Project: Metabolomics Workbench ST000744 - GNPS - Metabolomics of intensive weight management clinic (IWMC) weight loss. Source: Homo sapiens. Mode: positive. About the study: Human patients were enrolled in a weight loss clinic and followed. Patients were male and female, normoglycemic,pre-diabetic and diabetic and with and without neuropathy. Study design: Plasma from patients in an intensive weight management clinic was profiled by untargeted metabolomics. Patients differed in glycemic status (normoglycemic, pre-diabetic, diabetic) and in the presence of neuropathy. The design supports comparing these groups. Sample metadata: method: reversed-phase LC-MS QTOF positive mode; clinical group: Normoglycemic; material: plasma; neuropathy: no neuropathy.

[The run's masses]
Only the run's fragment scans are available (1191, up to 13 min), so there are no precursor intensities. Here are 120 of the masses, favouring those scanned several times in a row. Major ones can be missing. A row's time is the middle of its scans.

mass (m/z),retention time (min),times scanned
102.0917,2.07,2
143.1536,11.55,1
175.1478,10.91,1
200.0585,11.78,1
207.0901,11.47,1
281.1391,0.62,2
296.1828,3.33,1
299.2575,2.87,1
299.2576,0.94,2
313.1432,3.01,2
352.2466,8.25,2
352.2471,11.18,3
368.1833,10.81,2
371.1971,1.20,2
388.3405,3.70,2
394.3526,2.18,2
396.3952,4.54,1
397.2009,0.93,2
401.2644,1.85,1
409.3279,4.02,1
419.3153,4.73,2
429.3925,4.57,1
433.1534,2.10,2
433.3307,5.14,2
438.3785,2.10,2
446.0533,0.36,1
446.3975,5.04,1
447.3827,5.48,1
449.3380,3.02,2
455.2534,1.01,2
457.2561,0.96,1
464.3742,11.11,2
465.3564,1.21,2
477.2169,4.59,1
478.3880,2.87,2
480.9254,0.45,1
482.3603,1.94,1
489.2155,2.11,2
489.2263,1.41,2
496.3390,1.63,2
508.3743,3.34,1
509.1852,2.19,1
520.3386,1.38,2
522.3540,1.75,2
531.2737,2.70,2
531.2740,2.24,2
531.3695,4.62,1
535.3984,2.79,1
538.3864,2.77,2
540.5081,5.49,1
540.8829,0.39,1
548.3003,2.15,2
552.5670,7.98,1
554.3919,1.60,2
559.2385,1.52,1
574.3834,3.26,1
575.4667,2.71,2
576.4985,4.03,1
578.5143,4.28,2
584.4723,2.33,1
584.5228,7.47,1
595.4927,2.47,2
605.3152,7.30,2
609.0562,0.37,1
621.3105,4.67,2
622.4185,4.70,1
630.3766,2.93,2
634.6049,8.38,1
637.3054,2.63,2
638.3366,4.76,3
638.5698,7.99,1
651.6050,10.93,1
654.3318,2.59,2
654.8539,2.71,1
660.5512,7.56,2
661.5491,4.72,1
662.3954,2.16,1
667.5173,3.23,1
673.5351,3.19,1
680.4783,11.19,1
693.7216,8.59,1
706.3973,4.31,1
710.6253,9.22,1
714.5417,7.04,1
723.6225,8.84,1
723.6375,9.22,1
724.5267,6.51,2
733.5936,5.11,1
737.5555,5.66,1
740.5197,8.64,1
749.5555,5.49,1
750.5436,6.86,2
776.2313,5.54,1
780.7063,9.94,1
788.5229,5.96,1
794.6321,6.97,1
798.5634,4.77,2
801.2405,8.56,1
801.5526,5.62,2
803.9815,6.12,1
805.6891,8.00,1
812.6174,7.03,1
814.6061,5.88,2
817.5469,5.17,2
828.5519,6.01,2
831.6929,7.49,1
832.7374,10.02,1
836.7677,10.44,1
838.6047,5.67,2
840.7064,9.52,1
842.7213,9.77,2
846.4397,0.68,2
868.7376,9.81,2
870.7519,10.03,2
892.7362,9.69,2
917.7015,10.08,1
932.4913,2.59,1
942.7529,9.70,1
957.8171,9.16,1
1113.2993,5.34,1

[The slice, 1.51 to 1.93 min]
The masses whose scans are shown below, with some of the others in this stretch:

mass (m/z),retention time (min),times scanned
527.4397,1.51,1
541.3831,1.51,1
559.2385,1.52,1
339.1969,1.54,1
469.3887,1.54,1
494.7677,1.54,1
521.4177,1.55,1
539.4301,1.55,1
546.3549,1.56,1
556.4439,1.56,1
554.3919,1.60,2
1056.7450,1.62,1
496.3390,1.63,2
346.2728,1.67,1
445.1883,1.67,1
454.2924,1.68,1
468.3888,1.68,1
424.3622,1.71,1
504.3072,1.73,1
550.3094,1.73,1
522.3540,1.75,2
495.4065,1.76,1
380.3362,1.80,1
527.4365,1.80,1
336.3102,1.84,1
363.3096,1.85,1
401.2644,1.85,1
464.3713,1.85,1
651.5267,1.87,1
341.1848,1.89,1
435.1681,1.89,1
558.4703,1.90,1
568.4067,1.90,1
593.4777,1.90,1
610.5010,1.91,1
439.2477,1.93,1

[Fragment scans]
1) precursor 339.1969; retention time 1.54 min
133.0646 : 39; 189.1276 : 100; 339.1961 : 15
Composition C22H27O3+; not identified further.
Annotated peaks:
133.0646 = C9H9O+
189.1276 = C13H17O+
339.1961 = C22H27O3+ precursor

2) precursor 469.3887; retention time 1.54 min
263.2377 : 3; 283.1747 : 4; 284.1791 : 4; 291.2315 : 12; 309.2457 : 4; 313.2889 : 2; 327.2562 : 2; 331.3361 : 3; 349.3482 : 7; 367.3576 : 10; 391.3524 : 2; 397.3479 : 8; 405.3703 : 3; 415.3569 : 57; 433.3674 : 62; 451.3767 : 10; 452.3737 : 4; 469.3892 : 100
Ion C28H53O5+, likely [M+H]+ of C28H52O5; structure open.
Annotated peaks:
263.2377 = C18H31O+
331.3361 = C24H43+
349.3482 = C24H45O+
367.3576 = C24H47O2+
397.3479 = C28H45O+
405.3703 = C27H49O2+ loss of CH2O2 + H2O
415.3569 = C28H47O2+ loss of 3 H2O
433.3674 = C28H49O3+ loss of 2 H2O
451.3767 = C28H51O4+ loss of H2O
469.3892 = C28H53O5+ precursor

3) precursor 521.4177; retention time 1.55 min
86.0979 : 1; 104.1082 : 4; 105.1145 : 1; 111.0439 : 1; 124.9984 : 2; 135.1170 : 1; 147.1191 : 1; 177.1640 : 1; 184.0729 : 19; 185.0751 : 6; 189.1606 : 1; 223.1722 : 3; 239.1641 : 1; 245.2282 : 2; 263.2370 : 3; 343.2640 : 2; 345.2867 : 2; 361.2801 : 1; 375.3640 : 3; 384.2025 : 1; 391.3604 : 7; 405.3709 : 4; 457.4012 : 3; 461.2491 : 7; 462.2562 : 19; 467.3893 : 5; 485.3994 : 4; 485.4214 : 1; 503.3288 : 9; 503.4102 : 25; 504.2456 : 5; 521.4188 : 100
Precursor loses CH2O2 + H2O to 457.4012. Fragments with one fitting formula: 135.1170 C10H15+. No formula scored well. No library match.

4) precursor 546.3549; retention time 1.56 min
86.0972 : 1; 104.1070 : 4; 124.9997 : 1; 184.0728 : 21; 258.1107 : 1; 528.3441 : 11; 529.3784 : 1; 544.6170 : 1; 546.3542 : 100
Level 3: LPC 20:3 | C28H52NO7P | [M+H]+.
Annotated peaks:
104.1070 = C5H14NO+
184.0728 = C5H15NO4P+
528.3441 = C28H51NO6P+ loss of H2O
546.3542 = C28H53NO7P+ precursor

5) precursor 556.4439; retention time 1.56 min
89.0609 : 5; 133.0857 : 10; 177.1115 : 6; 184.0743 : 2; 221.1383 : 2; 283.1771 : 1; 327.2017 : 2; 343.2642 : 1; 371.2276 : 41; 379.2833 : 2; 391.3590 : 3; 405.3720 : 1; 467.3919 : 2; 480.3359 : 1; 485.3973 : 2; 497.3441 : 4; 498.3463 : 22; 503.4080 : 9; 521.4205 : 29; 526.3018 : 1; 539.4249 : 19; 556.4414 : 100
Tentatively Octaethylene glycol monododecyl ether, CCCCCCCCCCCCOCCOCCOCCOCCOCCOCCOCCOCCO or a related isomer (C28H58O9, [M+NH4]+).

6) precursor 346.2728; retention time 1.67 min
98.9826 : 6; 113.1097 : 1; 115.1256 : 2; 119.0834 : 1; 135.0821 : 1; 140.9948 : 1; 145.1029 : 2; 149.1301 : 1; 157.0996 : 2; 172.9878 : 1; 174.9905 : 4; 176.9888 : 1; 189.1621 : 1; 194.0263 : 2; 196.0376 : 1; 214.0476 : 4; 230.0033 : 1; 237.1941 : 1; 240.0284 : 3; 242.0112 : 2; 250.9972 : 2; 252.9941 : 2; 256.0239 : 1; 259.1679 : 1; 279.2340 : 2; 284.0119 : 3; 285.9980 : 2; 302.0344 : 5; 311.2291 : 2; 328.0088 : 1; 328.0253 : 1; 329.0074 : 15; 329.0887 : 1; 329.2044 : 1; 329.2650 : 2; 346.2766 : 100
No formula scored well. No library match.

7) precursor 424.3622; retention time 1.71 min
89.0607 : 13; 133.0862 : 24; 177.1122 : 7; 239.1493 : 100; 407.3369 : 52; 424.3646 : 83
Likely Laureth-5, CCCCCCCCCCCCOCCOCCOCCOCCOCCO or a close isomer (C22H46O6, [M+NH4]+). Class: Organooxygen compounds.
Annotated peaks:
239.1493 = C10H23O6+
407.3369 = C22H47O6+ loss of NH3
424.3646 = C22H50NO6+ precursor

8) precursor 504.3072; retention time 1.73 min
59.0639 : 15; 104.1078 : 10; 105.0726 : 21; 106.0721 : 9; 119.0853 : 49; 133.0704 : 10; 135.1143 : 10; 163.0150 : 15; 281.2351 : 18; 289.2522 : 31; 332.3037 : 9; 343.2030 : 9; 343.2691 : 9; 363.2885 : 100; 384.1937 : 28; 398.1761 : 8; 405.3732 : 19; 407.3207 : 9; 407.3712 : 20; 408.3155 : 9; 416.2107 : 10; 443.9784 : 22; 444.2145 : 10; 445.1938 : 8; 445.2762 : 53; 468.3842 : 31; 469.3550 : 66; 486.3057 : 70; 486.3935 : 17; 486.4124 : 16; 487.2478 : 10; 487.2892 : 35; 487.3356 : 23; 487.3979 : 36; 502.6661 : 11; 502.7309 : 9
Level 3: LPE 20:3 | C25H46NO7P | [M+H]+.
Annotated peaks:
119.0853 = C9H11+
163.0150 = C5H8O4P+
289.2522 = C20H33O+
343.2030 = C18H32O4P+
363.2885 = C23H39O3+

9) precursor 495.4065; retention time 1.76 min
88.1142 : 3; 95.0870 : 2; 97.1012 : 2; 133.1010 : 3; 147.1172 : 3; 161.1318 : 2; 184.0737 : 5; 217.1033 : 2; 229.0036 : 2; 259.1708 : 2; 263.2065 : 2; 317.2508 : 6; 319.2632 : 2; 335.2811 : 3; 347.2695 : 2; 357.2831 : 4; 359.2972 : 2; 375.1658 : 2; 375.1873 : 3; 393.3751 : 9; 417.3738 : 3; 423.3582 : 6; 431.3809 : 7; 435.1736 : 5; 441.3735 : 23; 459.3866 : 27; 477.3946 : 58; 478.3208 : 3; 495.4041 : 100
Best ion formula, uncertain: C30H55O5+. A better scan would help confirm this.
Annotated peaks:
133.1010 = C10H13+
147.1172 = C11H15+
319.2632 = C21H35O2+
417.3738 = C28H49O2+ loss of C2H6O3
441.3735 = C30H49O2+ loss of 3 H2O
477.3946 = C30H53O4+ loss of H2O
495.4041 = C30H55O5+ precursor

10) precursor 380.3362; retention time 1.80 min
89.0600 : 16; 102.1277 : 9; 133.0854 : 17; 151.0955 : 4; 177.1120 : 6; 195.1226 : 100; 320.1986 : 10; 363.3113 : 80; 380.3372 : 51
Likely 3,6,9,12-Tetraoxatetracosan-1-ol, CCCCCCCCCCCCOCCOCCOCCOCCO or a close isomer (C20H42O5, [M+NH4]+). Class: Organooxygen compounds.
Annotated peaks:
195.1226 = C8H19O5+
363.3113 = C20H43O5+ loss of NH3
380.3372 = C20H46NO5+ precursor

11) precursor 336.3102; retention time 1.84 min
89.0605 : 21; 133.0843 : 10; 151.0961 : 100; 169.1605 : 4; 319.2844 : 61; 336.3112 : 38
Likely Triethylene Glycol Monododecyl Ether, CCCCCCCCCCCCOCCOCCOCCO or a close isomer (C18H38O4, [M+NH4]+). Class: Organooxygen compounds.
Annotated peaks:
151.0961 = C6H15O4+
319.2844 = C18H39O4+ loss of NH3
336.3112 = C18H42NO4+ precursor

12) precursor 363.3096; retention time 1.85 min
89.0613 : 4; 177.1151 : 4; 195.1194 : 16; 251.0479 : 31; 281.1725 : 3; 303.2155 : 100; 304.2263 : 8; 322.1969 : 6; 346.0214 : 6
Appears at about the same time as scan 10, and together they fit one molecule, C20H42O5, as [M+NH4]+ there and [M+H]+ here. The ion is then C20H43O5+.

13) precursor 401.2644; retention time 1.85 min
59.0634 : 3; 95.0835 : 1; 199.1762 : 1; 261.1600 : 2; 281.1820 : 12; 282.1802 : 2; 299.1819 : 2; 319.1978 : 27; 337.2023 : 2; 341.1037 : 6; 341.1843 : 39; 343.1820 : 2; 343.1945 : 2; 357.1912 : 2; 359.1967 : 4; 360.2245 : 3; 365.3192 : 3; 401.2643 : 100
Elutes with scan 10, and together they fit one molecule, C20H42O5, as [M+NH4]+ there and [M+K]+ here. The ion is then C20H42KO5+.

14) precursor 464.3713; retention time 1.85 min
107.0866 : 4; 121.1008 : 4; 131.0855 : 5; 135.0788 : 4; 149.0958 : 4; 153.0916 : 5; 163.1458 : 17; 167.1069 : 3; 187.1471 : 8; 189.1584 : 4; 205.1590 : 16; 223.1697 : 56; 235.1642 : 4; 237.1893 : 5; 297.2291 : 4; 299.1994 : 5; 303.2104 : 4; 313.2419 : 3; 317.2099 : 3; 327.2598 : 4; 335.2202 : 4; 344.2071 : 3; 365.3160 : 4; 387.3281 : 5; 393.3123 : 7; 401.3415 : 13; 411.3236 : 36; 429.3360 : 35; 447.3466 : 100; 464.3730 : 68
Ion C28H50NO4+, likely [M+NH4]+ of C28H46O4; structure open.
Annotated peaks:
131.0855 = C10H11+
149.0958 = C10H13O+
153.0916 = C9H13O2+
187.1471 = C14H19+
205.1590 = C14H21O+
223.1697 = C14H23O2+
401.3415 = C27H45O2+ loss of CH5NO2
411.3236 = C28H43O2+ loss of 2 H2O + NH3
429.3360 = C28H45O3+ loss of H2O + NH3
447.3466 = C28H47O4+ loss of NH3
464.3730 = C28H50NO4+ precursor

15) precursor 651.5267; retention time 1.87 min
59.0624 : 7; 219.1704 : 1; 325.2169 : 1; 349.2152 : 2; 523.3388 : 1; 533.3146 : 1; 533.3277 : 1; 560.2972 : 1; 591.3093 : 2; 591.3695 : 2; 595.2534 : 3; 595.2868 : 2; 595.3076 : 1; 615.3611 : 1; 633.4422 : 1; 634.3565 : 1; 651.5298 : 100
Best ion formula, uncertain: C38H71N2O6+. Another ion of the same compound would help confirm this.

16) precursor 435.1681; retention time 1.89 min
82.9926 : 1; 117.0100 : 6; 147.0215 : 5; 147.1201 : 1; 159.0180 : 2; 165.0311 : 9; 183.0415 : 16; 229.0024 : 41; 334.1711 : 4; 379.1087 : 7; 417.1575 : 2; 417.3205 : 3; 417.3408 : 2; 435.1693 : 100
Ion C19H33O7P2+, likely [M+H]+ of C19H32O7P2; structure open.
Annotated peaks:
147.0215 = C5H8O3P+
165.0311 = C5H10O4P+
229.0024 = C5H11O6P2+
379.1087 = C15H25O7P2+ loss of C4H8
435.1693 = C19H33O7P2+ precursor
Structure candidates for C19H32O7P2 [M+H]+, most likely first:
CC(C)(C)c1ccc(OP2OCC(CO)(COP(O)O)CO2)c(C(C)(C)C)c1 (in silico): 18%
not listed: 82%

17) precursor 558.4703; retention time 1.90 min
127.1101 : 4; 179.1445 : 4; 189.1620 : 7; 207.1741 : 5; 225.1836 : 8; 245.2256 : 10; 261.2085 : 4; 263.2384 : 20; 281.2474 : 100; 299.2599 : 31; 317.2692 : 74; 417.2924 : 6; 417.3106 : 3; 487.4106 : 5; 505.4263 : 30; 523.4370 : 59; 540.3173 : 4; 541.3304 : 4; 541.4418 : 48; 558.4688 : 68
Best ion formula, uncertain: C32H64NO6+.
Annotated peaks:
207.1741 = C14H23O+
225.1836 = C14H25O2+
245.2256 = C18H29+
281.2474 = C18H33O2+
299.2599 = C21H33N+•
317.2692 = C18H37O4+
505.4263 = C32H57O4+ loss of 2 H2O + NH3
523.4370 = C32H59O5+ loss of H2O + NH3
558.4688 = C32H64NO6+ precursor

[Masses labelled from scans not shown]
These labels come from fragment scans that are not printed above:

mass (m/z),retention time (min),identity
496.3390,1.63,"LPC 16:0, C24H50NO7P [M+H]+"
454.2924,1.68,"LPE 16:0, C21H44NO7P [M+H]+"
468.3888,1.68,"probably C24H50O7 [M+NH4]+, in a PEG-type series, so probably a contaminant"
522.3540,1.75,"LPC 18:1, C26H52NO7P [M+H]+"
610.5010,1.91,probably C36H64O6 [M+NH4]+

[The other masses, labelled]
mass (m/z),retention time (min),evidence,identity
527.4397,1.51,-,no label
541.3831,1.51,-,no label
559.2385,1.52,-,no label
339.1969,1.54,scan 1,C22H27O3+
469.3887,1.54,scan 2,probably C28H52O5 [M+H]+
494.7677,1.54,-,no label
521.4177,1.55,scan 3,no label
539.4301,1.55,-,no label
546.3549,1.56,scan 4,"LPC 20:3, C28H52NO7P [M+H]+"
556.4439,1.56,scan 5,"tentatively Octaethylene glycol monododecyl ether or an isomer, C28H58O9 [M+NH4]+, usually a lab contaminant"
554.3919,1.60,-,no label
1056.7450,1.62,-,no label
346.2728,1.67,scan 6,no label
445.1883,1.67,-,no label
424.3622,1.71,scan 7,"likely Laureth-5 or an isomer, C22H46O6 [M+NH4]+, usually a lab contaminant"
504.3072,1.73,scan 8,"LPE 20:3, C25H46NO7P [M+H]+"
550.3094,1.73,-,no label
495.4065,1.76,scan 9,tentatively C30H55O5+
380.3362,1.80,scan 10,"likely 3,6,9,12-Tetraoxatetracosan-1-ol or an isomer, C20H42O5 [M+NH4]+, usually a lab contaminant"
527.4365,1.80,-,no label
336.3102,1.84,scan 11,"likely Triethylene Glycol Monododecyl Ether or an isomer, C18H38O4 [M+NH4]+, usually a lab contaminant"
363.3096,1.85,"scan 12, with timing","probably [M+H]+ of the molecule that gives 380.3362 (likely 3,6,9,12-Tetraoxatetracosan-1-ol or an isomer), usually a lab contaminant"
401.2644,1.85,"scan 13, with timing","probably [M+K]+ of the molecule that gives 380.3362 (likely 3,6,9,12-Tetraoxatetracosan-1-ol or an isomer), usually a lab contaminant"
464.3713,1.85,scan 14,probably C28H46O4 [M+NH4]+
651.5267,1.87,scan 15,tentatively C38H71N2O6+
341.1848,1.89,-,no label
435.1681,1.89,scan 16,probably C19H32O7P2 [M+H]+
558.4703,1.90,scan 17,tentatively C32H64NO6+
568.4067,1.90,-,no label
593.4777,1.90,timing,probably [M+H]+ of the molecule that gives 610.5010 (C36H64O6)
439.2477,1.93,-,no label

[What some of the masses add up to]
- At 1.80 min, 3 masses probably come from one molecule, likely 3,6,9,12-Tetraoxatetracosan-1-ol or an isomer (C20H42O5), usually a lab contaminant: 380.3362 [M+NH4]+, 363.3096 [M+H]+ and 401.2644 [M+K]+.
- At 1.91 min, 2 masses probably come from one molecule, C36H64O6: 610.5010 [M+NH4]+ and 593.4777 [M+H]+.